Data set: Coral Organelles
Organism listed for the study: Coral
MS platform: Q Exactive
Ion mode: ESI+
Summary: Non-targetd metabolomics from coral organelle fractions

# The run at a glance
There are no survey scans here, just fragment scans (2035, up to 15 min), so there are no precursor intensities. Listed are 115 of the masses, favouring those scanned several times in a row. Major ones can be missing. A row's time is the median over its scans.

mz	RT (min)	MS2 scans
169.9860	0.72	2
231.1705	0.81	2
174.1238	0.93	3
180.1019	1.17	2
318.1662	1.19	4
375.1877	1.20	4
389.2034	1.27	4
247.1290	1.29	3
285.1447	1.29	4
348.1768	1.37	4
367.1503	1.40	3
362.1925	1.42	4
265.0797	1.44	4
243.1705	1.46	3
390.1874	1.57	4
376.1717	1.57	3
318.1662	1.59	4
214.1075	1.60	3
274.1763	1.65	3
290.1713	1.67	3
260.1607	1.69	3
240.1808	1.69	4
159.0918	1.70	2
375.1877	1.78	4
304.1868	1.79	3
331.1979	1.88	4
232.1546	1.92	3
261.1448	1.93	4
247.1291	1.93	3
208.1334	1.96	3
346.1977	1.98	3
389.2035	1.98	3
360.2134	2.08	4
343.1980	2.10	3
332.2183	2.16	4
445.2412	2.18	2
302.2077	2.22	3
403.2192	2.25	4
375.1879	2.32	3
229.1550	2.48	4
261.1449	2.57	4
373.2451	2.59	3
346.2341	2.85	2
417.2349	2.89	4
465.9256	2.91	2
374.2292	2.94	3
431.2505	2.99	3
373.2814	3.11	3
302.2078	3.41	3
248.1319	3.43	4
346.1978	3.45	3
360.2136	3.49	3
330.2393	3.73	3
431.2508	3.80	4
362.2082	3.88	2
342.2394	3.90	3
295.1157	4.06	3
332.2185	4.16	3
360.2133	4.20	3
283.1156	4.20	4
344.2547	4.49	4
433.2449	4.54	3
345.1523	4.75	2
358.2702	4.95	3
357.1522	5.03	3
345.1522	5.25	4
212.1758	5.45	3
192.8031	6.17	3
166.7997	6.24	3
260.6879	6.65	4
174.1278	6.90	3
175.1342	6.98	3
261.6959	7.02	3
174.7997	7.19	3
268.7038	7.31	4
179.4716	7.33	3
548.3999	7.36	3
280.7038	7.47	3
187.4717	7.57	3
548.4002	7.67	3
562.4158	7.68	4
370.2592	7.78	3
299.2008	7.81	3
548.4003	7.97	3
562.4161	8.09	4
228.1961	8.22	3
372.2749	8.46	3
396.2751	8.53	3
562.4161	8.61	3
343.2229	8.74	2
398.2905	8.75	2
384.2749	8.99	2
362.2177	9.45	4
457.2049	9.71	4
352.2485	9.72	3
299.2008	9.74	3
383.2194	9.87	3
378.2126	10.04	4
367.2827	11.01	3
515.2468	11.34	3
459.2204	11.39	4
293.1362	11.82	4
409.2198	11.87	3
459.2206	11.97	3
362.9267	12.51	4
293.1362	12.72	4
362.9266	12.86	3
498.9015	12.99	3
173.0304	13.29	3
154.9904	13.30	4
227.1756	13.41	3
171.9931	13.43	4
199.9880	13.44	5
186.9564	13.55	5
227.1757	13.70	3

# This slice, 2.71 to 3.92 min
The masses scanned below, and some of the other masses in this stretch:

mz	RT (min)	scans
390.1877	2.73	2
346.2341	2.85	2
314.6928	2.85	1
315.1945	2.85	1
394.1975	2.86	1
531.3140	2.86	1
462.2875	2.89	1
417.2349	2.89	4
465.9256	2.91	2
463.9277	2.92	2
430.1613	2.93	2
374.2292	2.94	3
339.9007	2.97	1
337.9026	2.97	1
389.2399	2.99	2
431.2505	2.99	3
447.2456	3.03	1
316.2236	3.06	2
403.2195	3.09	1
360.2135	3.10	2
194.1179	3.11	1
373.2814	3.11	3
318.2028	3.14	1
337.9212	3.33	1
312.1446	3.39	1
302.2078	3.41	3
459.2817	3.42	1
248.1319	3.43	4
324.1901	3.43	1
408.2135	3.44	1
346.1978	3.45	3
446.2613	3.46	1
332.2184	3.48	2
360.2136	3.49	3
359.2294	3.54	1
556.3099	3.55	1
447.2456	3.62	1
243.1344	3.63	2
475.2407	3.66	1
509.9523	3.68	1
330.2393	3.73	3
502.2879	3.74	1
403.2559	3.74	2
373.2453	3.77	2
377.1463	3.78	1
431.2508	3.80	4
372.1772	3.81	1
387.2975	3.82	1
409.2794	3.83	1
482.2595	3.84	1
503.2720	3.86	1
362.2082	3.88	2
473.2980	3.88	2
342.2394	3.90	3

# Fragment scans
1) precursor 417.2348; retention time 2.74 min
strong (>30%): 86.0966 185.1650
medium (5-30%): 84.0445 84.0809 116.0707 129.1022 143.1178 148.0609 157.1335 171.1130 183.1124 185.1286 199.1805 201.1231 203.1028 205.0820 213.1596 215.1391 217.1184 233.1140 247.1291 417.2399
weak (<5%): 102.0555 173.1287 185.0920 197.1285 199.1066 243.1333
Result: Likely formula C18H32N4O7 ([M+H]+, ion C18H33N4O7+). Class: Polypeptides.
Peak assignments: 84.0445 C4H6NO+ | 84.0809 C5H10N+ | 86.0966 C5H12N+ | 102.0555 C4H8NO2+ | 116.0707 C5H10NO2+ | 129.1022 C6H13N2O+ | 143.1178 C7H15N2O+ | 148.0609 C5H10NO4+ | 157.1335 C8H17N2O+ | 171.1130 C8H15N2O2+ | 173.1287 C8H17N2O2+ | 183.1124 C9H15N2O2+ | 185.1286 C9H17N2O2+ | 185.1650 C10H21N2O+ | 197.1285 C10H17N2O2+ | 199.1805 C11H23N2O+ | 201.1231 C9H17N2O3+ | 203.1028 C8H15N2O4+ | 205.0820 C7H13N2O5+ | 213.1596 C11H21N2O2+ | 215.1391 C10H19N2O3+ | 217.1184 C9H17N2O4+ | 233.1140 C9H17N2O5+ | 247.1291 C10H19N2O5+

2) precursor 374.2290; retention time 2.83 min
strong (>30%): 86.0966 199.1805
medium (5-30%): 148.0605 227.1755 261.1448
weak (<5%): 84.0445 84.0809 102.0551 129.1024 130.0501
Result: Tentatively Ile-Ile-Glu, CCC(C)C(N)C(=O)NC(C(=O)NC(CCC(=O)O)C(=O)O)C(C)CC or a related isomer (C17H31N3O6, [M+H]+).
Ranked candidates for C17H31N3O6 [M+H]+: Ile-Ile-Glu, CCC(C)C(N)C(=O)NC(C(=O)NC(CCC(=O)O)C(=O)O)C(C)CC (0.17) | Leu-Leu-Glu, CC(C)CC(N)C(=O)NC(CC(C)C)C(=O)NC(CCC(=O)O)C(=O)O (0.10) | Ile-Leu-Glu, CCC(C)C(N)C(=O)NC(CC(C)C)C(=O)NC(CCC(=O)O)C(=O)O (0.07) | Leu-Ile-Glu, CCC(C)C(NC(=O)C(N)CC(C)C)C(=O)NC(CCC(=O)O)C(=O)O (0.05) | none of these (0.61)
Peak assignments: 86.0966 C5H12N+ | 148.0605 C5H10NO4+ | 199.1805 C11H23N2O+ | 227.1755 C12H23N2O2+ | 261.1448 C11H21N2O5+

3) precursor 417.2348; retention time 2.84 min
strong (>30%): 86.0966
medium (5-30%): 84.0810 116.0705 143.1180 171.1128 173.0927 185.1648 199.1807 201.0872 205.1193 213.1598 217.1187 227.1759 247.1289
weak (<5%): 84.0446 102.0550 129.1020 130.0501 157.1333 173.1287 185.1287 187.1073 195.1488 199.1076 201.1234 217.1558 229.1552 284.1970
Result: Likely formula C18H32N4O7 ([M+H]+, ion C18H33N4O7+). Class: Polypeptides.
Peak assignments: 84.0810 C5H10N+ | 86.0966 C5H12N+ | 116.0705 C5H10NO2+ | 129.1020 C6H13N2O+ | 143.1180 C7H15N2O+ | 157.1333 C8H17N2O+ | 171.1128 C8H15N2O2+ | 173.0927 C7H13N2O3+ | 173.1287 C8H17N2O2+ | 185.1648 C10H21N2O+ | 199.1807 C11H23N2O+ | 201.0872 C8H13N2O4+ | 205.1193 C8H17N2O4+ | 213.1598 C11H21N2O2+ | 217.1187 C9H17N2O4+ | 227.1759 C12H23N2O2+ | 247.1289 C10H19N2O5+

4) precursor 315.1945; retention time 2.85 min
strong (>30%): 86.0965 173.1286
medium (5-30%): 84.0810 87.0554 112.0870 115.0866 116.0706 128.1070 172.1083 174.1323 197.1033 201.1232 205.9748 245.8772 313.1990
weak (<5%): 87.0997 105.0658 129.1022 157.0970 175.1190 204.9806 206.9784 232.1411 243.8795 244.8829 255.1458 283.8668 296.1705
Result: Low-mass fragments fit 128.1070 C7H14NO+, 115.0866 C5H11N2O+, 112.0870 C5H10N3+, 87.0554 C3H7N2O+, 86.0965 C5H12N+, 84.0810 C5H10N+.

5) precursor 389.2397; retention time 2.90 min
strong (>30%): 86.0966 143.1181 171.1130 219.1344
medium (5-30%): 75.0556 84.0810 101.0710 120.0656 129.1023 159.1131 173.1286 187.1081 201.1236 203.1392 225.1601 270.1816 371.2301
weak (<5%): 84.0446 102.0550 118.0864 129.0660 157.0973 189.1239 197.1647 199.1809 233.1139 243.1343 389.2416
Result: Likely formula C17H32N4O6 ([M+H]+, ion C17H33N4O6+).
Peak assignments: 75.0556 C2H7N2O+ | 84.0810 C5H10N+ | 86.0966 C5H12N+ | 101.0710 C4H9N2O+ | 120.0656 C4H10NO3+ | 129.1023 C6H13N2O+ | 143.1181 C7H15N2O+ | 159.1131 C7H15N2O2+ | 171.1130 C8H15N2O2+ | 173.1286 C8H17N2O2+ | 187.1081 C8H15N2O3+ | 201.1236 C9H17N2O3+ | 203.1392 C9H19N2O3+ | 219.1344 C9H19N2O4+ | 225.1601 C12H21N2O2+ | 270.1816 C13H24N3O3+ | 371.2301 C17H31N4O5+ loss of H2O | 389.2416 precursor

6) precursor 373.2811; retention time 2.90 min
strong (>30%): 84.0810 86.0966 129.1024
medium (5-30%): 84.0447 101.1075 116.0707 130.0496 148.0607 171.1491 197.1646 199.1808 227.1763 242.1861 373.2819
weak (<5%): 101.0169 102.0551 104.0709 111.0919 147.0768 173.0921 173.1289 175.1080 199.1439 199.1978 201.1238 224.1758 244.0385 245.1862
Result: Tentatively Leu-Lys-Leu, CC(C)CC(N)C(=O)NC(CCCCN)C(=O)NC(CC(C)C)C(=O)O or a related isomer (C18H36N4O4, [M+H]+).
Peak assignments: 84.0447 C4H6NO+ | 84.0810 C5H10N+ | 86.0966 C5H12N+ | 101.1075 C5H13N2+ | 102.0551 C4H8NO2+ | 116.0707 C5H10NO2+ | 129.1024 C6H13N2O+ | 130.0496 C5H8NO3+ | 147.0768 C5H11N2O3+ | 148.0607 C5H10NO4+ | 171.1491 C9H19N2O+ | 175.1080 C7H15N2O3+ | 197.1646 C11H21N2O+ | 199.1808 C11H23N2O+ | 227.1763 C12H23N2O2+ | 242.1861 C12H24N3O2+ | 373.2819 precursor

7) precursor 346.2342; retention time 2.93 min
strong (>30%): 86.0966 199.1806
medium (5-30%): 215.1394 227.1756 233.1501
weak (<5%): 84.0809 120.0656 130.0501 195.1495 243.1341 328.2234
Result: Likely formula C16H31N3O5 ([M+H]+, ion C16H32N3O5+). Class: Polypeptides.
Peak assignments: 86.0966 C5H12N+ | 199.1806 C11H23N2O+ | 215.1394 C10H19N2O3+ | 227.1756 C12H23N2O2+ | 233.1501 C10H21N2O4+ | 328.2234 C16H30N3O4+ loss of H2O

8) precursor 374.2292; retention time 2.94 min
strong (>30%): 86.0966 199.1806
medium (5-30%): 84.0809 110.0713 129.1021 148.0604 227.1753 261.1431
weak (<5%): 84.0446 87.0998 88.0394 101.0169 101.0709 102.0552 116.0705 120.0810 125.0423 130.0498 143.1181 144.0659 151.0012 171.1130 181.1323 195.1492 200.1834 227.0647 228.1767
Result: Tentatively Ile-Ile-Glu, CCC(C)C(N)C(=O)NC(C(=O)NC(CCC(=O)O)C(=O)O)C(C)CC or a related isomer (C17H31N3O6, [M+H]+).
Ranked candidates for C17H31N3O6 [M+H]+: Ile-Ile-Glu, CCC(C)C(N)C(=O)NC(C(=O)NC(CCC(=O)O)C(=O)O)C(C)CC (0.16) | Leu-Leu-Glu, CC(C)CC(N)C(=O)NC(CC(C)C)C(=O)NC(CCC(=O)O)C(=O)O (0.10) | Ile-Leu-Glu, CCC(C)C(N)C(=O)NC(CC(C)C)C(=O)NC(CCC(=O)O)C(=O)O (0.07) | Leu-Ile-Glu, CCC(C)C(NC(=O)C(N)CC(C)C)C(=O)NC(CCC(=O)O)C(=O)O (0.05) | none of these (0.62)
Peak assignments: 84.0446 C4H6NO+ | 84.0809 C5H10N+ | 86.0966 C5H12N+ | 110.0713 C5H8N3+ | 129.1021 C6H13N2O+ | 148.0604 C5H10NO4+ | 195.1492 C11H19N2O+ | 199.1806 C11H23N2O+ | 227.1753 C12H23N2O2+

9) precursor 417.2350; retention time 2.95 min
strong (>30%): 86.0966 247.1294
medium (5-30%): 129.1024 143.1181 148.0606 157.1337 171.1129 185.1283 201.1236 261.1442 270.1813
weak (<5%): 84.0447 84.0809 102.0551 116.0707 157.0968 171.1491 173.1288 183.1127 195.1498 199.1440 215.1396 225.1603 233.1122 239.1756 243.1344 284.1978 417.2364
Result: Likely formula C18H32N4O7 ([M+H]+, ion C18H33N4O7+).
Peak assignments: 84.0809 C5H10N+ | 86.0966 C5H12N+ | 129.1024 C6H13N2O+ | 143.1181 C7H15N2O+ | 148.0606 C5H10NO4+ | 157.1337 C8H17N2O+ | 171.1129 C8H15N2O2+ | 185.1283 C9H17N2O2+ | 201.1236 C9H17N2O3+ | 247.1294 C10H19N2O5+ | 261.1442 C11H21N2O5+ | 270.1813 C13H24N3O3+ | 284.1978 C14H26N3O3+ | 417.2364 precursor

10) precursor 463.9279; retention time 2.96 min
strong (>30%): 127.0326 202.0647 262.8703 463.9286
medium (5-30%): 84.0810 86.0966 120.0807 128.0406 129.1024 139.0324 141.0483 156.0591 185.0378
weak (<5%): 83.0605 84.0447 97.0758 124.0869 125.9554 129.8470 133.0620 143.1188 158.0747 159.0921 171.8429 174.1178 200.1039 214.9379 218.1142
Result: Low-mass fragments fit 129.1024 C6H13N2O+, 120.0807 C8H10N+, 86.0966 C5H12N+, 84.0810 C5H10N+.

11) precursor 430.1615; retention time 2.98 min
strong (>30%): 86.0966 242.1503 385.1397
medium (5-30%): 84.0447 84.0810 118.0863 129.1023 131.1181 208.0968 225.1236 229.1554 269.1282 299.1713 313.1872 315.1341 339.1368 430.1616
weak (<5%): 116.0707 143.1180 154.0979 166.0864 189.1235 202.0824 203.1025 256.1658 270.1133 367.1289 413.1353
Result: Tentative composition C21H24N3O7+.
Peak assignments: 84.0447 C4H6NO+ | 84.0810 C5H10N+ | 86.0966 C5H12N+ | 118.0863 C5H12NO2+ | 129.1023 C6H13N2O+ | 131.1181 C6H15N2O+ | 208.0968 C11H14NO3+ | 225.1236 C11H17N2O3+ | 269.1282 C16H17N2O2+ | 315.1341 C17H19N2O4+ | 385.1397 C20H21N2O6+ loss of CH3NO | 430.1616 precursor

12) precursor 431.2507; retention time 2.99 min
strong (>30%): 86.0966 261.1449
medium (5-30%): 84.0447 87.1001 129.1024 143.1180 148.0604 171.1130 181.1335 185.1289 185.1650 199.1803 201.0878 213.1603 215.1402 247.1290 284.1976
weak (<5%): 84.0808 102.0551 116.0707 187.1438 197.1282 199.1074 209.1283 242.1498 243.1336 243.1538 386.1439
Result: Likely formula C19H34N4O7 ([M+H]+, ion C19H35N4O7+). Class: Polypeptides.
Peak assignments: 84.0447 C4H6NO+ | 84.0808 C5H10N+ | 86.0966 C5H12N+ | 116.0707 C5H10NO2+ | 129.1024 C6H13N2O+ | 143.1180 C7H15N2O+ | 148.0604 C5H10NO4+ | 171.1130 C8H15N2O2+ | 181.1335 C10H17N2O+ | 185.1289 C9H17N2O2+ | 185.1650 C10H21N2O+ | 199.1803 C11H23N2O+ | 201.0878 C8H13N2O4+ | 209.1283 C11H17N2O2+ | 213.1603 C11H21N2O2+ | 247.1290 C10H19N2O5+ | 261.1449 C11H21N2O5+ | 284.1976 C14H26N3O3+

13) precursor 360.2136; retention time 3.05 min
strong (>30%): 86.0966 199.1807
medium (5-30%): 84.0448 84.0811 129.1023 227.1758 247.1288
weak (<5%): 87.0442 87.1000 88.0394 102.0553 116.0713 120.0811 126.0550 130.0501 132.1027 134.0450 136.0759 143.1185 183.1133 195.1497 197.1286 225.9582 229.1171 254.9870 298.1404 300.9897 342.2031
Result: Likely formula C16H29N3O6 ([M+H]+, ion C16H30N3O6+).
Ranked candidates for C16H29N3O6 [M+H]+: Ile-Ile-Asp, CCC(C)C(N)C(=O)NC(C(=O)NC(CC(=O)O)C(=O)O)C(C)CC (0.11) | Ile-Leu-Asp, CCC(C)C(N)C(=O)NC(CC(C)C)C(=O)NC(CC(=O)O)C(=O)O (0.09) | Leu-Ile-Asp, CCC(C)C(NC(=O)C(N)CC(C)C)C(=O)NC(CC(=O)O)C(=O)O (0.08) | Leu-Leu-Asp, CC(C)CC(N)C(=O)NC(CC(C)C)C(=O)NC(CC(=O)O)C(=O)O (0.06) | none of these (0.66)
Peak assignments: 84.0448 C4H6NO+ | 84.0811 C5H10N+ | 86.0966 C5H12N+ | 87.0442 C4H7O2+ | 102.0553 C4H8NO2+ | 129.1023 C6H13N2O+ | 195.1497 C11H19N2O+ | 199.1807 C11H23N2O+ | 227.1758 C12H23N2O2+ | 247.1288 C10H19N2O5+

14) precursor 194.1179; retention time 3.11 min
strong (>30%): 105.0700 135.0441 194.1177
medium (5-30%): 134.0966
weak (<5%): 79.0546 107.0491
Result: The ion is C11H16NO2+.
Peak assignments: 105.0700 C8H9+ loss of C3H7NO2 | 134.0966 C9H12N+ loss of C2H4O2 | 135.0441 C8H7O2+ loss of C3H9N | 194.1177 precursor

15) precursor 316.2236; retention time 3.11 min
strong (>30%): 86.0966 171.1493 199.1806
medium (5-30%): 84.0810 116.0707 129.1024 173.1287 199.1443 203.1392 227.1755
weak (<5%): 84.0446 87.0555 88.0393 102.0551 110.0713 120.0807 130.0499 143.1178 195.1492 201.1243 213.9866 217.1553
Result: Likely formula C15H29N3O4 ([M+H]+, ion C15H30N3O4+).
Ranked candidates for C15H29N3O4 [M+H]+: Leu-Leu-Ala, CC(C)CC(N)C(=O)NC(CC(C)C)C(=O)NC(C)C(=O)O (0.14) | Leu-Ile-Ala, CCC(C)C(NC(=O)C(N)CC(C)C)C(=O)NC(C)C(=O)O (0.06) | Ile-Leu-Ala, CCC(C)C(N)C(=O)NC(CC(C)C)C(=O)NC(C)C(=O)O (0.05) | Ile-Ile-Ala, CCC(C)C(N)C(=O)NC(C(=O)NC(C)C(=O)O)C(C)CC (0.04) | none of these (0.71)
Peak assignments: 84.0446 C4H6NO+ | 84.0810 C5H10N+ | 86.0966 C5H12N+ | 116.0707 C5H10NO2+ | 129.1024 C6H13N2O+ | 171.1493 C9H19N2O+ | 173.1287 C8H17N2O2+ | 195.1492 C11H19N2O+ | 199.1443 C10H19N2O2+ | 199.1806 C11H23N2O+ | 203.1392 C9H19N2O3+ | 227.1755 C12H23N2O2+ loss of C3H7NO2

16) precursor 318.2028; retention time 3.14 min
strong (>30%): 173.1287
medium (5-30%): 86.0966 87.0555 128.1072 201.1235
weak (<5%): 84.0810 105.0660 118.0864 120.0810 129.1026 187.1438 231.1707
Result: Likely formula C14H27N3O5 ([M+H]+, ion C14H28N3O5+). Class: Carboxylic acids and derivatives.
Ranked candidates for C14H27N3O5 [M+H]+: Ser-Leu-Val, CC(C)CC(NC(=O)C(N)CO)C(=O)NC(C(=O)O)C(C)C (0.19) | Ser-Ile-Val, CCC(C)C(NC(=O)C(N)CO)C(=O)NC(C(=O)O)C(C)C (0.11) | none of these (0.70)
Peak assignments: 86.0966 C5H12N+ | 87.0555 C3H7N2O+ | 128.1072 C7H14NO+ | 173.1287 C8H17N2O2+ | 201.1235 C9H17N2O3+

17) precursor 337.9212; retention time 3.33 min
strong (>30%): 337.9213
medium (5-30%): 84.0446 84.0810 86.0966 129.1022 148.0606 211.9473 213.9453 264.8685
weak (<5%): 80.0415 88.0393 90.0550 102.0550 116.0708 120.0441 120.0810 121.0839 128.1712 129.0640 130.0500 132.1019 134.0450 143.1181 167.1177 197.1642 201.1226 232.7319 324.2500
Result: Low-mass fragments fit 132.1019 C6H14NO2+, 130.0500 C5H8NO3+, 129.1022 C6H13N2O+, 120.0810 C8H10N+, 120.0441 C7H6NO+, 116.0708 C5H10NO2+, 102.0550 C4H8NO2+, 90.0550 C3H8NO2+, 88.0393 C3H6NO2+, 86.0966 C5H12N+, 84.0810 C5H10N+, 84.0446 C4H6NO+.

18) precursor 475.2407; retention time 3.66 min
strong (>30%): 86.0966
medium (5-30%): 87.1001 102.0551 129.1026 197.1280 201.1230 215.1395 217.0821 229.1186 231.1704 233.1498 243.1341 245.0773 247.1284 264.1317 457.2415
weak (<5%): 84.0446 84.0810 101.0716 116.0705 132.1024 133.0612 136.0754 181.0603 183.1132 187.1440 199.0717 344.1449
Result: Candidate ion formulas, none certain: C20H35N4O9+ 0.09. Low-mass fragments fit 129.1026 C6H13N2O+, 102.0551 C4H8NO2+, 86.0966 C5H12N+.

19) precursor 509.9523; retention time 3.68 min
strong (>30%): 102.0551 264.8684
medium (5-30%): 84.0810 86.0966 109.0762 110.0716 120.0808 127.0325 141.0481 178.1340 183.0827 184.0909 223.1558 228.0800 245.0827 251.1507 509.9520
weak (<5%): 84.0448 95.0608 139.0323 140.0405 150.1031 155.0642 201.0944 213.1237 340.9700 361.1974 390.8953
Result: Low-mass fragments fit 120.0808 C8H10N+, 110.0716 C5H8N3+, 109.0762 C6H9N2+, 102.0551 C4H8NO2+, 86.0966 C5H12N+, 84.0810 C5H10N+.

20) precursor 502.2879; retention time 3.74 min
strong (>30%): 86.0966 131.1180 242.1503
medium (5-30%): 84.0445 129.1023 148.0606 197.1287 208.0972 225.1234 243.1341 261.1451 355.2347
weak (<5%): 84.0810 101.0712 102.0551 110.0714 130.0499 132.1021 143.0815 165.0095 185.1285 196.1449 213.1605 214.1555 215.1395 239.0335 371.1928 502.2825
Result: Tentative composition C22H40N5O8+.
Peak assignments: 84.0445 C4H6NO+ | 84.0810 C5H10N+ | 86.0966 C5H12N+ | 101.0712 C4H9N2O+ | 102.0551 C4H8NO2+ | 129.1023 C6H13N2O+ | 131.1180 C6H15N2O+ | 148.0606 C5H10NO4+ | 197.1287 C10H17N2O2+ | 208.0972 C11H14NO3+ | 214.1555 C10H20N3O2+ | 225.1234 C11H17N2O3+ | 242.1503 C11H20N3O3+ | 243.1341 C11H19N2O4+ | 261.1451 C11H21N2O5+ | 355.2347 C17H31N4O4+ | 502.2825 precursor

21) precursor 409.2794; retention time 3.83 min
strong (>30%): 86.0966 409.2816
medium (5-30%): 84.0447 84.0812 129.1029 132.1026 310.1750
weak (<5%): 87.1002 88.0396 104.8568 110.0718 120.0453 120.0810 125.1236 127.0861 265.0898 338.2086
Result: Low-mass fragments fit 120.0810 C8H10N+, 110.0718 C5H8N3+, 88.0396 C3H6NO2+, 86.0966 C5H12N+, 84.0812 C5H10N+, 84.0447 C4H6NO+.

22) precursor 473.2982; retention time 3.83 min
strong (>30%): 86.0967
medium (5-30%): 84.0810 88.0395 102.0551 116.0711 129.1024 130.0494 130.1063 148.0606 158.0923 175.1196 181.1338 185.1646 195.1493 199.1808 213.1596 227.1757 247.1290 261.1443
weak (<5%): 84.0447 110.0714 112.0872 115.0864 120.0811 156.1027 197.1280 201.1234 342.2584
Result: Likely formula C22H40N4O7 ([M+H]+, ion C22H41N4O7+). This scan alone may not settle the call.
Peak assignments: 84.0810 C5H10N+ | 86.0967 C5H12N+ | 88.0395 C3H6NO2+ | 102.0551 C4H8NO2+ | 110.0714 C5H8N3+ | 115.0864 C5H11N2O+ | 116.0711 C5H10NO2+ | 120.0811 C8H10N+ | 129.1024 C6H13N2O+ | 130.0494 C5H8NO3+ | 148.0606 C5H10NO4+ | 158.0923 C6H12N3O2+ | 175.1196 C6H15N4O2+ | 181.1338 C10H17N2O+ | 185.1646 C10H21N2O+ | 195.1493 C11H19N2O+ | 197.1280 C10H17N2O2+ | 199.1808 C11H23N2O+ | 213.1596 C11H21N2O2+ | 227.1757 C12H23N2O2+ | 247.1290 C10H19N2O5+ | 261.1443 C11H21N2O5+

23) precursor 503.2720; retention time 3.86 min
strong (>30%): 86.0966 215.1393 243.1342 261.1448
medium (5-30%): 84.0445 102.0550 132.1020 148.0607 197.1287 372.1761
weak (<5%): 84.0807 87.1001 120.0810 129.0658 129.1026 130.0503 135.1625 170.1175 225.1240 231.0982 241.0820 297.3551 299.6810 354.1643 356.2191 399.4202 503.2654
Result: Tentatively CC(C)CC(N)C(=O)NC(CCC(=O)O)C(=O)NC(CCC(=O)O)C(=O)NC(CC(C)C)C(=O)O or a related isomer (C22H38N4O9, [M+H]+). Class: Polypeptides.
Ranked candidates for C22H38N4O9 [M+H]+: CC(C)CC(N)C(=O)NC(CCC(=O)O)C(=O)NC(CCC(=O)O)C(=O)NC(CC(C)C)C(=O)O (0.34) | none of these (0.66)
Peak assignments: 84.0445 C4H6NO+ | 86.0966 C5H12N+ | 102.0550 C4H8NO2+ | 132.1020 C6H14NO2+ | 148.0607 C5H10NO4+ | 197.1287 C10H17N2O2+ | 215.1393 C10H19N2O3+ | 243.1342 C11H19N2O4+ | 261.1448 C11H21N2O5+ | 372.1761 C16H26N3O7+

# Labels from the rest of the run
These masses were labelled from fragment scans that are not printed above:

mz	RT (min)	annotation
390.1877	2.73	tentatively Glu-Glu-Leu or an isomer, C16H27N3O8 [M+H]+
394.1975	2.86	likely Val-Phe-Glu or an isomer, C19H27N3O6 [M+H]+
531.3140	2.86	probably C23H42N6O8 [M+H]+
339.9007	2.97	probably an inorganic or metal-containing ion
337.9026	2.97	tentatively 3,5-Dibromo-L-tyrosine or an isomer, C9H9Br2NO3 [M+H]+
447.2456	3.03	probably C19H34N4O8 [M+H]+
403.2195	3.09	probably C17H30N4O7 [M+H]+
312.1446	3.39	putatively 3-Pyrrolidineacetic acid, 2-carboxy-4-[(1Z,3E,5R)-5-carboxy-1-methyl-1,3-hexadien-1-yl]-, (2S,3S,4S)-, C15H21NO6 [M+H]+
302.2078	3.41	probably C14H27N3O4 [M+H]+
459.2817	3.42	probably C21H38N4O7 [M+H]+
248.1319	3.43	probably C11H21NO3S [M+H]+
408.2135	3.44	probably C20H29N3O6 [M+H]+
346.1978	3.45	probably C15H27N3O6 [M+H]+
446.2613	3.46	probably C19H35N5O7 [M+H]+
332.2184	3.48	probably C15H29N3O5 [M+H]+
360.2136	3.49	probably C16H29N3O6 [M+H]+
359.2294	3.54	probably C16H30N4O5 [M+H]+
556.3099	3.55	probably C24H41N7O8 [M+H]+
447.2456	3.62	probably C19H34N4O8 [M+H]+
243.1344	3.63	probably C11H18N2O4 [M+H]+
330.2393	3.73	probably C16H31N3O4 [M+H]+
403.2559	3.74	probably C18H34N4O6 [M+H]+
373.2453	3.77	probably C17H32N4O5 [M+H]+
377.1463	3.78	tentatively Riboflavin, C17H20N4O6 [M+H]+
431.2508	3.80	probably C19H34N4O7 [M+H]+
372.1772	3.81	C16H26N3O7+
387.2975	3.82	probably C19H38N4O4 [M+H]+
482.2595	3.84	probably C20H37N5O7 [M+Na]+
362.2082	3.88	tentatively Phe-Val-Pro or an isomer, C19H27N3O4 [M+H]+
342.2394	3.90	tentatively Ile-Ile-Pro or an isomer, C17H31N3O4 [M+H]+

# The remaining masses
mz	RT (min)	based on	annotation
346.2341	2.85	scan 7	probably C16H31N3O5 [M+H]+
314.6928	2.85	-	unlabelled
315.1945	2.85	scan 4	unlabelled
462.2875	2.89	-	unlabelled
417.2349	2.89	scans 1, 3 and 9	probably C18H32N4O7 [M+H]+
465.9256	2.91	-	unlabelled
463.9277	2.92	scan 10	unlabelled
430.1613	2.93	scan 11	tentatively C21H24N3O7+
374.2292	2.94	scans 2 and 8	tentatively Ile-Ile-Glu or an isomer, C17H31N3O6 [M+H]+
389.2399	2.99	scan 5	probably C17H32N4O6 [M+H]+
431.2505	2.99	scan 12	probably C19H34N4O7 [M+H]+
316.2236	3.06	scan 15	probably C15H29N3O4 [M+H]+
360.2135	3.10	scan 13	probably C16H29N3O6 [M+H]+
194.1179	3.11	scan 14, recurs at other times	C11H16NO2+ (perhaps background, or a peak's tail)
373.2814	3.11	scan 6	tentatively Leu-Lys-Leu or an isomer, C18H36N4O4 [M+H]+
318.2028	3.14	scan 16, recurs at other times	probably C14H27N3O5 [M+H]+ (perhaps background, or a peak's tail)
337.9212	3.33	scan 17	unlabelled
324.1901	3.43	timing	probably [M+Na]+ of the molecule that gives 302.2078 (C14H27N3O4)
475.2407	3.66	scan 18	unlabelled
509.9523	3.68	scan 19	unlabelled
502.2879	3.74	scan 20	tentatively C22H40N5O8+
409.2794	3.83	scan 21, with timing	probably [M+Na]+ of the molecule that gives 387.2975 (C19H38N4O4)
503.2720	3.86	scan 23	tentatively CC(C)CC(N)C(=O)NC(CCC(=O)O)C(=O)NC(CCC(=O)O)C(=O)NC(CC(C)C)C(=O)O or an isomer, C22H38N4O9 [M+H]+
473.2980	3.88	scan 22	probably C22H40N4O7 [M+H]+

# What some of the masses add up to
- At 3.41 min, 2 masses probably come from one molecule, C14H27N3O4: 302.2078 [M+H]+ and 324.1901 [M+Na]+.
- At 3.82 min, 2 masses probably come from one molecule, C19H38N4O4: 387.2975 [M+H]+ and 409.2794 [M+Na]+.